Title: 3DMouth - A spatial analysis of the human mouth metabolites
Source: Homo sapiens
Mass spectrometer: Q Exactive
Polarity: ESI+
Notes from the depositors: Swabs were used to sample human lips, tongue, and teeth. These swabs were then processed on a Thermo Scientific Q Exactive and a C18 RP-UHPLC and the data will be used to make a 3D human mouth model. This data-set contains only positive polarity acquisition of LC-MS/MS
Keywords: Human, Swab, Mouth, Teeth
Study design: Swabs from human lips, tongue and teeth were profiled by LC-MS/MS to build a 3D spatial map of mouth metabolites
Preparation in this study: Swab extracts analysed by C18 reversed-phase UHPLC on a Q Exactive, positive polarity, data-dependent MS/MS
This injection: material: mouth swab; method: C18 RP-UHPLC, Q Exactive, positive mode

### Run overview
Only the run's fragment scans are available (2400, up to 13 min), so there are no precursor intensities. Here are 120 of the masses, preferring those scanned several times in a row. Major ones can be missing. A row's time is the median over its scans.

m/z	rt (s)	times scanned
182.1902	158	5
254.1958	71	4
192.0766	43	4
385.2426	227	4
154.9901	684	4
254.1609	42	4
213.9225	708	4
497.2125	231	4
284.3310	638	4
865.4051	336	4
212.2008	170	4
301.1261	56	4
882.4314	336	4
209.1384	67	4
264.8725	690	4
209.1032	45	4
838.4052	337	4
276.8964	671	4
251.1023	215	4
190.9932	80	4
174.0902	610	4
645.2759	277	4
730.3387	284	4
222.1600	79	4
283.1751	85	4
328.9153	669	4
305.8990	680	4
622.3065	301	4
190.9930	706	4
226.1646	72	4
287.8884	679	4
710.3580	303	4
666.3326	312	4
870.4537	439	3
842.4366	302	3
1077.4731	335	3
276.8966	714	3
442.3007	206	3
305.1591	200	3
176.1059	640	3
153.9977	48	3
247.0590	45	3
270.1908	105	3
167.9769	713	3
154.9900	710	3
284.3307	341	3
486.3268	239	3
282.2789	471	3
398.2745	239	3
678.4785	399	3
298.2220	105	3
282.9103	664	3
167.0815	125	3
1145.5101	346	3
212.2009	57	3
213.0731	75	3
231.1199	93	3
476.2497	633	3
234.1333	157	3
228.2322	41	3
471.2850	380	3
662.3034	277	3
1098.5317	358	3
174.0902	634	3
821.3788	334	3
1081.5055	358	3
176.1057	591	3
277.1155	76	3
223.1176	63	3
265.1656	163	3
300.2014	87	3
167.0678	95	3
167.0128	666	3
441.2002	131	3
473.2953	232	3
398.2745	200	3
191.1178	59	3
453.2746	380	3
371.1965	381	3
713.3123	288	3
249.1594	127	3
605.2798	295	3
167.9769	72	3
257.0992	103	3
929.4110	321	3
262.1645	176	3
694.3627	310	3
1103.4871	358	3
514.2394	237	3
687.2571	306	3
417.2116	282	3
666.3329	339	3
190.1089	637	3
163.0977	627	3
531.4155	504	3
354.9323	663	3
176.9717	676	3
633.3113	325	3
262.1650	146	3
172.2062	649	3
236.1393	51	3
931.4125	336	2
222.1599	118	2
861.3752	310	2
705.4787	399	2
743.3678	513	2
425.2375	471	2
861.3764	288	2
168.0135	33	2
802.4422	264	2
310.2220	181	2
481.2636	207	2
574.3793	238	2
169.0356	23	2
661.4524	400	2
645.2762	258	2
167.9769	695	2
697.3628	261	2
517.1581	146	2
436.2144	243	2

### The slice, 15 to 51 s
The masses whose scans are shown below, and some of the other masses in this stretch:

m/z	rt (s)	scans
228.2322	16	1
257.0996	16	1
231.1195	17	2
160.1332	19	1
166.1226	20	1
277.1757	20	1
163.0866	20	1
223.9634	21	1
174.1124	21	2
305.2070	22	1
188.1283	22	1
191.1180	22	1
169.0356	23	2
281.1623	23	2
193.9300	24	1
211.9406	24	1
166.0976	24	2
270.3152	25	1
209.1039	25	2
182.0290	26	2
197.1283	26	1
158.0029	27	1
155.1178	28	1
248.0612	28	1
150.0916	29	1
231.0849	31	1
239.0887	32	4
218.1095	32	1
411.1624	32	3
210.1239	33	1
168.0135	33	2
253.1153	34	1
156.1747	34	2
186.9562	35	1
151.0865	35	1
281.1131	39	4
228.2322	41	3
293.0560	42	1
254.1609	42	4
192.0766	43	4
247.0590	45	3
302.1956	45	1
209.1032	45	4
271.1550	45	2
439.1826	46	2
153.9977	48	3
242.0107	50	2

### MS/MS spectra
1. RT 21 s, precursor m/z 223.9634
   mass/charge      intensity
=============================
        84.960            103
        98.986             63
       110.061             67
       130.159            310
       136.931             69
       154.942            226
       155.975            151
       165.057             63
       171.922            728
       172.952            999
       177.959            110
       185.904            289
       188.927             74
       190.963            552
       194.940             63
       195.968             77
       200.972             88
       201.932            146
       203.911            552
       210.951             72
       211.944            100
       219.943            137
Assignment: Reads as inorganic or metal-containing ion.

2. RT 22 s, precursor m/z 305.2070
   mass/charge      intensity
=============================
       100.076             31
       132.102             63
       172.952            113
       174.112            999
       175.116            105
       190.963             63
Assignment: Best ion formula, uncertain: C14H29N2O5+.
Peaks:
132.102: C6H14NO2+ (C8H15NO3 lost)
174.112: C8H16NO3+ (C6H13NO2 lost)

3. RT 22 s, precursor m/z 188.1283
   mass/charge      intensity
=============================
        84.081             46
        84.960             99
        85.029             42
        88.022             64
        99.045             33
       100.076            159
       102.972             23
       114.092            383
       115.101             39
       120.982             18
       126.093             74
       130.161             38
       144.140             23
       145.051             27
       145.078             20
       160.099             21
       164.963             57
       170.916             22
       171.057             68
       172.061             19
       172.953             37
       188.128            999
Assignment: Best ion formula, uncertain: C9H18NO3+.
Peaks:
84.081: C5H10N+ (C4H8O3 lost)
85.029: C4H5O2+ (C5H13NO lost)
99.045: C5H7O2+ (C4H11NO lost)
100.076: C5H10NO+ (C4H8O2 lost)
114.092: C6H12NO+ (C3H6O2 lost)
126.093: C7H12NO+ (C2H6O2 lost)
144.140: C8H18NO+ (CO2 lost)
160.099: C7H14NO3+ (C2H4 lost)
188.128: C9H18NO3+ (precursor)

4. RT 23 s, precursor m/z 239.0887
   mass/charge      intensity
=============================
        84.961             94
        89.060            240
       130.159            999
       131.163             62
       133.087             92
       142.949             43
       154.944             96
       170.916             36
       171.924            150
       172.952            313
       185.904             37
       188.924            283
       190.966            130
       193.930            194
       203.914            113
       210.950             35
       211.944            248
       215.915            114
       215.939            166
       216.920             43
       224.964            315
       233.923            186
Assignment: By mass alone: 89.060 C4H9O2+. Often a marker: 89.060 (polyethylene glycol unit); isomers are possible. Formula: undetermined. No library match.

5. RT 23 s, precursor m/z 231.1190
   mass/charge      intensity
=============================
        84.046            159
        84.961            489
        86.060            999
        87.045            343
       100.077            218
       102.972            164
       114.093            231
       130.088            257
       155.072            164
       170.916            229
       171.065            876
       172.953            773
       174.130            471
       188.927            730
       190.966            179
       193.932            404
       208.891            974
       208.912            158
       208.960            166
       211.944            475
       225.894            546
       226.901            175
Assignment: Best ion formula, uncertain: C9H20NaO5+. This scan alone may not settle the call.

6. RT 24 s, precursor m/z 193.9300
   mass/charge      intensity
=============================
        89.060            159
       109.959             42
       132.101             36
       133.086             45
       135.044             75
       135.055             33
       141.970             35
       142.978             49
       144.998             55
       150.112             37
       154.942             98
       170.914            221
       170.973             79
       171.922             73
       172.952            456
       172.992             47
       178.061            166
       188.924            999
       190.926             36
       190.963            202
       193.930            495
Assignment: Reads as iron adduct ion (FeC3H5NO3Cl+).

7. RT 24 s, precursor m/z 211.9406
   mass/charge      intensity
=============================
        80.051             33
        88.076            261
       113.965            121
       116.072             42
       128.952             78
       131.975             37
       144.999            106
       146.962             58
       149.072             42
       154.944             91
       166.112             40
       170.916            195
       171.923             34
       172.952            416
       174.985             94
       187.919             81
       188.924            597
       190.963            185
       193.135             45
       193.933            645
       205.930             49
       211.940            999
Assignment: Reads as iron adduct ion (FeC3H7NO4Cl+).

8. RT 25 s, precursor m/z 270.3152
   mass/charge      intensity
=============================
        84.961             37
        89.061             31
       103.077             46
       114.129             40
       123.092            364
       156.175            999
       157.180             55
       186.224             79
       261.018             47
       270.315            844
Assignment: Best ion formula, uncertain: C18H40N+.
Peaks:
114.129: C7H16N+ (C11H24 lost)
156.175: C10H22N+ (C8H18 lost)
186.224: C12H28N+ (C6H12 lost)
270.315: C18H40N+ (precursor)
Structure candidates for C18H40N [M]+, most likely first:
dihexyl(dipropyl)azanium, CCCCCC[N+](CCC)(CCC)CCCCCC, p=27%
other, p=73%

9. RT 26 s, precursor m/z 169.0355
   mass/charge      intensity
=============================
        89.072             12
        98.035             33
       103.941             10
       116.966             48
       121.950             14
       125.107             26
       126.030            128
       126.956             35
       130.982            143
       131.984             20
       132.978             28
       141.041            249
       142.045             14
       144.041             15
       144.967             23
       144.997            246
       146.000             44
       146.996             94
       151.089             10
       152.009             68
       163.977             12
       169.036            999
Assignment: [M+H]+ of C5H4N4O3; a weak lead is Uric acid, O=c1[nH]c(=O)c2[nH]c(O)nc2[nH]1 or something close to it.

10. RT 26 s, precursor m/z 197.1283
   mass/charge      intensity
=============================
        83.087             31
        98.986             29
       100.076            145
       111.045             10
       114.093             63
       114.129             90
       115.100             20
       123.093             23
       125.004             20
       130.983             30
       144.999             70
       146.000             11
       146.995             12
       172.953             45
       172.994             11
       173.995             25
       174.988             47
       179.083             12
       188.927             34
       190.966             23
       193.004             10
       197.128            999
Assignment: Best ion formula, uncertain: C10H17N2O2+.
Peaks:
83.087: C6H11+ (C4H6N2O2 lost)
100.076: C5H10NO+ (C5H7NO lost)
111.045: C6H7O2+ (C4H10N2 lost)
114.093: C6H12NO+ (C4H5NO lost)
114.129: C7H16N+ (C3HNO2 lost)
123.093: C7H11N2+ (C3H6O2 lost)
197.128: C10H17N2O2+ (precursor)

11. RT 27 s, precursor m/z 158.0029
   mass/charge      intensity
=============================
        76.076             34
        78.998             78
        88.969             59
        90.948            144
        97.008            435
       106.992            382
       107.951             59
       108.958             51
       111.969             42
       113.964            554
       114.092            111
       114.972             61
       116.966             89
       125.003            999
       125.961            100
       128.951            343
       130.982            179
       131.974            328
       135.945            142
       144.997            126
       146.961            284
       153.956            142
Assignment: Reads as inorganic or metal-containing ion.

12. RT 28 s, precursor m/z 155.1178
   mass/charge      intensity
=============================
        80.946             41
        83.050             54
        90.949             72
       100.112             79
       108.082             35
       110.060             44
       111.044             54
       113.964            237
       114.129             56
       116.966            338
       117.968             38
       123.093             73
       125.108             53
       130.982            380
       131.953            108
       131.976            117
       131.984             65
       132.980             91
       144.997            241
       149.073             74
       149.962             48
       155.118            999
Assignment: Ion C8H15N2O+, likely [M+H]+ of C8H14N2O; structure open. Some main peaks are unassigned, so the spectrum may be mixed.

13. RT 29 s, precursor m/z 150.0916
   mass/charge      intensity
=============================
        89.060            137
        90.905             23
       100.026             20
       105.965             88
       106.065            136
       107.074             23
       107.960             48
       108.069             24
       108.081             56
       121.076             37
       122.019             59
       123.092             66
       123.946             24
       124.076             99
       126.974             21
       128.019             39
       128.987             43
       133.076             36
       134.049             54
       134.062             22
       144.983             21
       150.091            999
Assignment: Ion C9H12NO+, likely [M+H]+ of C9H11NO; structure open.

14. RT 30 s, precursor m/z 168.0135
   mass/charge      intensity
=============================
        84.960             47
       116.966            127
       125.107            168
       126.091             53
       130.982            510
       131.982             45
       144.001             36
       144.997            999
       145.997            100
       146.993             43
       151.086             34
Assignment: Reads as inorganic or metal-containing ion. This scan alone may not settle the call.

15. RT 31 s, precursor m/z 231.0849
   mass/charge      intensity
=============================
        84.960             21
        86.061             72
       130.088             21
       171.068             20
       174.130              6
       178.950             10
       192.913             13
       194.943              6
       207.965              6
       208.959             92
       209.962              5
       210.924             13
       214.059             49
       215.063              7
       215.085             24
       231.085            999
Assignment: Best ion formula, uncertain: C9H12N4NaO2+. This ion alone may not settle the call.

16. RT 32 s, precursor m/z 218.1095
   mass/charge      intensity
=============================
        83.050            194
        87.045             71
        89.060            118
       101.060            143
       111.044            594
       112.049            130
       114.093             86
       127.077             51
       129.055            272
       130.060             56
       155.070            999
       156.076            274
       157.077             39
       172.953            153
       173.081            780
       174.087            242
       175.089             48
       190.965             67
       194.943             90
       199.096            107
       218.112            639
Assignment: Tentatively Lactone G (AA-DEG), O=C1CCCCC(=O)OCCOCCO1 (C10H16O5, [M+H]+). What was isolated is the M+1 isotope of that ion.

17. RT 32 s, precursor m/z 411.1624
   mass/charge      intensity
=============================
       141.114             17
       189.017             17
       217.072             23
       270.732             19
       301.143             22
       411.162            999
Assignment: Best ion formula, uncertain: C18H28NaO9+. This ion alone may not settle the call.
Peaks:
217.072: C9H13O6+ (C9H15NaO3 lost)
301.143: C16H22NaO4+ (C2H6O5 lost)
411.162: C18H28NaO9+ (precursor)

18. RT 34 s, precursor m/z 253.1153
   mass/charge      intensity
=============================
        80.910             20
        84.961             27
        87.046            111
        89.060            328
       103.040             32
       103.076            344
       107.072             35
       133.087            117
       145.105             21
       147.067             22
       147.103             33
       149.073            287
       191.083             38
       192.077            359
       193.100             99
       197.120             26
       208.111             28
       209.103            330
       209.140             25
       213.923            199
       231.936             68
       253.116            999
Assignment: By mass alone: 89.060 C4H9O2+, 87.046 C4H7O2+. Often a marker: 89.060 (polyethylene glycol unit); isomers are possible. Formula: undetermined. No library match.

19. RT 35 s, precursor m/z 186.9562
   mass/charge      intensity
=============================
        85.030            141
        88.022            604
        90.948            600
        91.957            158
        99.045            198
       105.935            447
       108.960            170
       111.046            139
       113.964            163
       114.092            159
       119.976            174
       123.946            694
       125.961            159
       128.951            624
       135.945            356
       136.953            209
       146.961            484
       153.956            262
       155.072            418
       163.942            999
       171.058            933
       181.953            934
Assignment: Reads as inorganic or metal-containing ion.

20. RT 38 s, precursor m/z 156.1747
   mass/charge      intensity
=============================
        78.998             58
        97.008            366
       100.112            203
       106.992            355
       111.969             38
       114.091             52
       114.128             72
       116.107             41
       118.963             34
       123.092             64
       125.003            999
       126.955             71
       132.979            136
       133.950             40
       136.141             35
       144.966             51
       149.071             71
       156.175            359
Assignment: Ion formula C10H22N+; adduct and structure open. Some main peaks are unassigned, so the spectrum may be mixed.

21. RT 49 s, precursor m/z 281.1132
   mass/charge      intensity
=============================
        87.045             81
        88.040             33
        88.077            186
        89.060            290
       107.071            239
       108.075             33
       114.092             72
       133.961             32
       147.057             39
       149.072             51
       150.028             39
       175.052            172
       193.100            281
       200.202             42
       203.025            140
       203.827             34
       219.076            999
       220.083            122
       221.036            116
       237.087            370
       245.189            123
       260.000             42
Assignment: Ranked ion formulas (unconfirmed): C13H17N2O5+, score 0.59. If right, neutral C13H16N2O5, [M+H]+. If C13H17N2O5+: peaks explained: 237.087 C11H13N2O4+, 219.076 C11H11N2O3+, 193.100 C10H13N2O2+, 175.052 C9H7N2O2+, 149.072 C8H9N2O+, 114.092 C6H12NO+, 107.071 C4H11O3+, 89.060 C4H9O2+, 88.077 C4H10NO+, 87.045 C4H7O2+. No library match.

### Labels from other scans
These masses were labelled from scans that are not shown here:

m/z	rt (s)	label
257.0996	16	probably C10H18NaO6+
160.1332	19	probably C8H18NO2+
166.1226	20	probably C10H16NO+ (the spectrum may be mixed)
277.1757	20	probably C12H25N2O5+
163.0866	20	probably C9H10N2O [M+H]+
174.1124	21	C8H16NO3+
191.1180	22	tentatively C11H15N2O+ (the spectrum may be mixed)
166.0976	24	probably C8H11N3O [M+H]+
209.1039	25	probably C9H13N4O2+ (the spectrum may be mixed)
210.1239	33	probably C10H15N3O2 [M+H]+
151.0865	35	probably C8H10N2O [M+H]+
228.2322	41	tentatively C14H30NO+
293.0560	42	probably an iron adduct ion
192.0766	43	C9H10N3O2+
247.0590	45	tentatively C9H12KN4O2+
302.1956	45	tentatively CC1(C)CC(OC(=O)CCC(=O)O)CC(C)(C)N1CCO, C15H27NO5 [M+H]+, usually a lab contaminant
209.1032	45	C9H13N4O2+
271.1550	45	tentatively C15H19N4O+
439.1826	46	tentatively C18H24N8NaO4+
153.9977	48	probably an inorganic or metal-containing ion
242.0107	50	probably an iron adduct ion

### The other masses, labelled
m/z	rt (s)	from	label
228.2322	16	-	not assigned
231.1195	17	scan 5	tentatively C9H20NaO5+
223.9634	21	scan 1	probably an inorganic or metal-containing ion
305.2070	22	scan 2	tentatively C14H29N2O5+
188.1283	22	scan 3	tentatively C9H18NO3+
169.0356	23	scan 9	tentatively Uric acid or an isomer, C5H4N4O3 [M+H]+
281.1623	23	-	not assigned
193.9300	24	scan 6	probably an iron adduct ion
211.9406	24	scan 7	probably an iron adduct ion
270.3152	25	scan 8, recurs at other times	tentatively C18H40N+ (perhaps background, or a peak's tail)
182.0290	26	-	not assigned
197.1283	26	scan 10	tentatively C10H17N2O2+
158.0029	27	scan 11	probably an inorganic or metal-containing ion
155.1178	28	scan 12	probably C8H14N2O [M+H]+ (the spectrum may be mixed)
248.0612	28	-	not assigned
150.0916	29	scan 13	probably C9H11NO [M+H]+
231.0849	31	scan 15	tentatively C9H12N4NaO2+
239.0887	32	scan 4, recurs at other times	not assigned (perhaps background, or a peak's tail)
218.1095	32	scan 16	perhaps an isotope peak of C10H17O5+
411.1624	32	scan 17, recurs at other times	tentatively C18H28NaO9+ (perhaps background, or a peak's tail)
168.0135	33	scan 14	probably an inorganic or metal-containing ion
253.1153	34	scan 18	not assigned
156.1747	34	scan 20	probably C10H22N+ (the spectrum may be mixed)
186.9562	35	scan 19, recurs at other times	probably an inorganic or metal-containing ion (perhaps background, or a peak's tail)
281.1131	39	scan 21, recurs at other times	not assigned (perhaps background, or a peak's tail)
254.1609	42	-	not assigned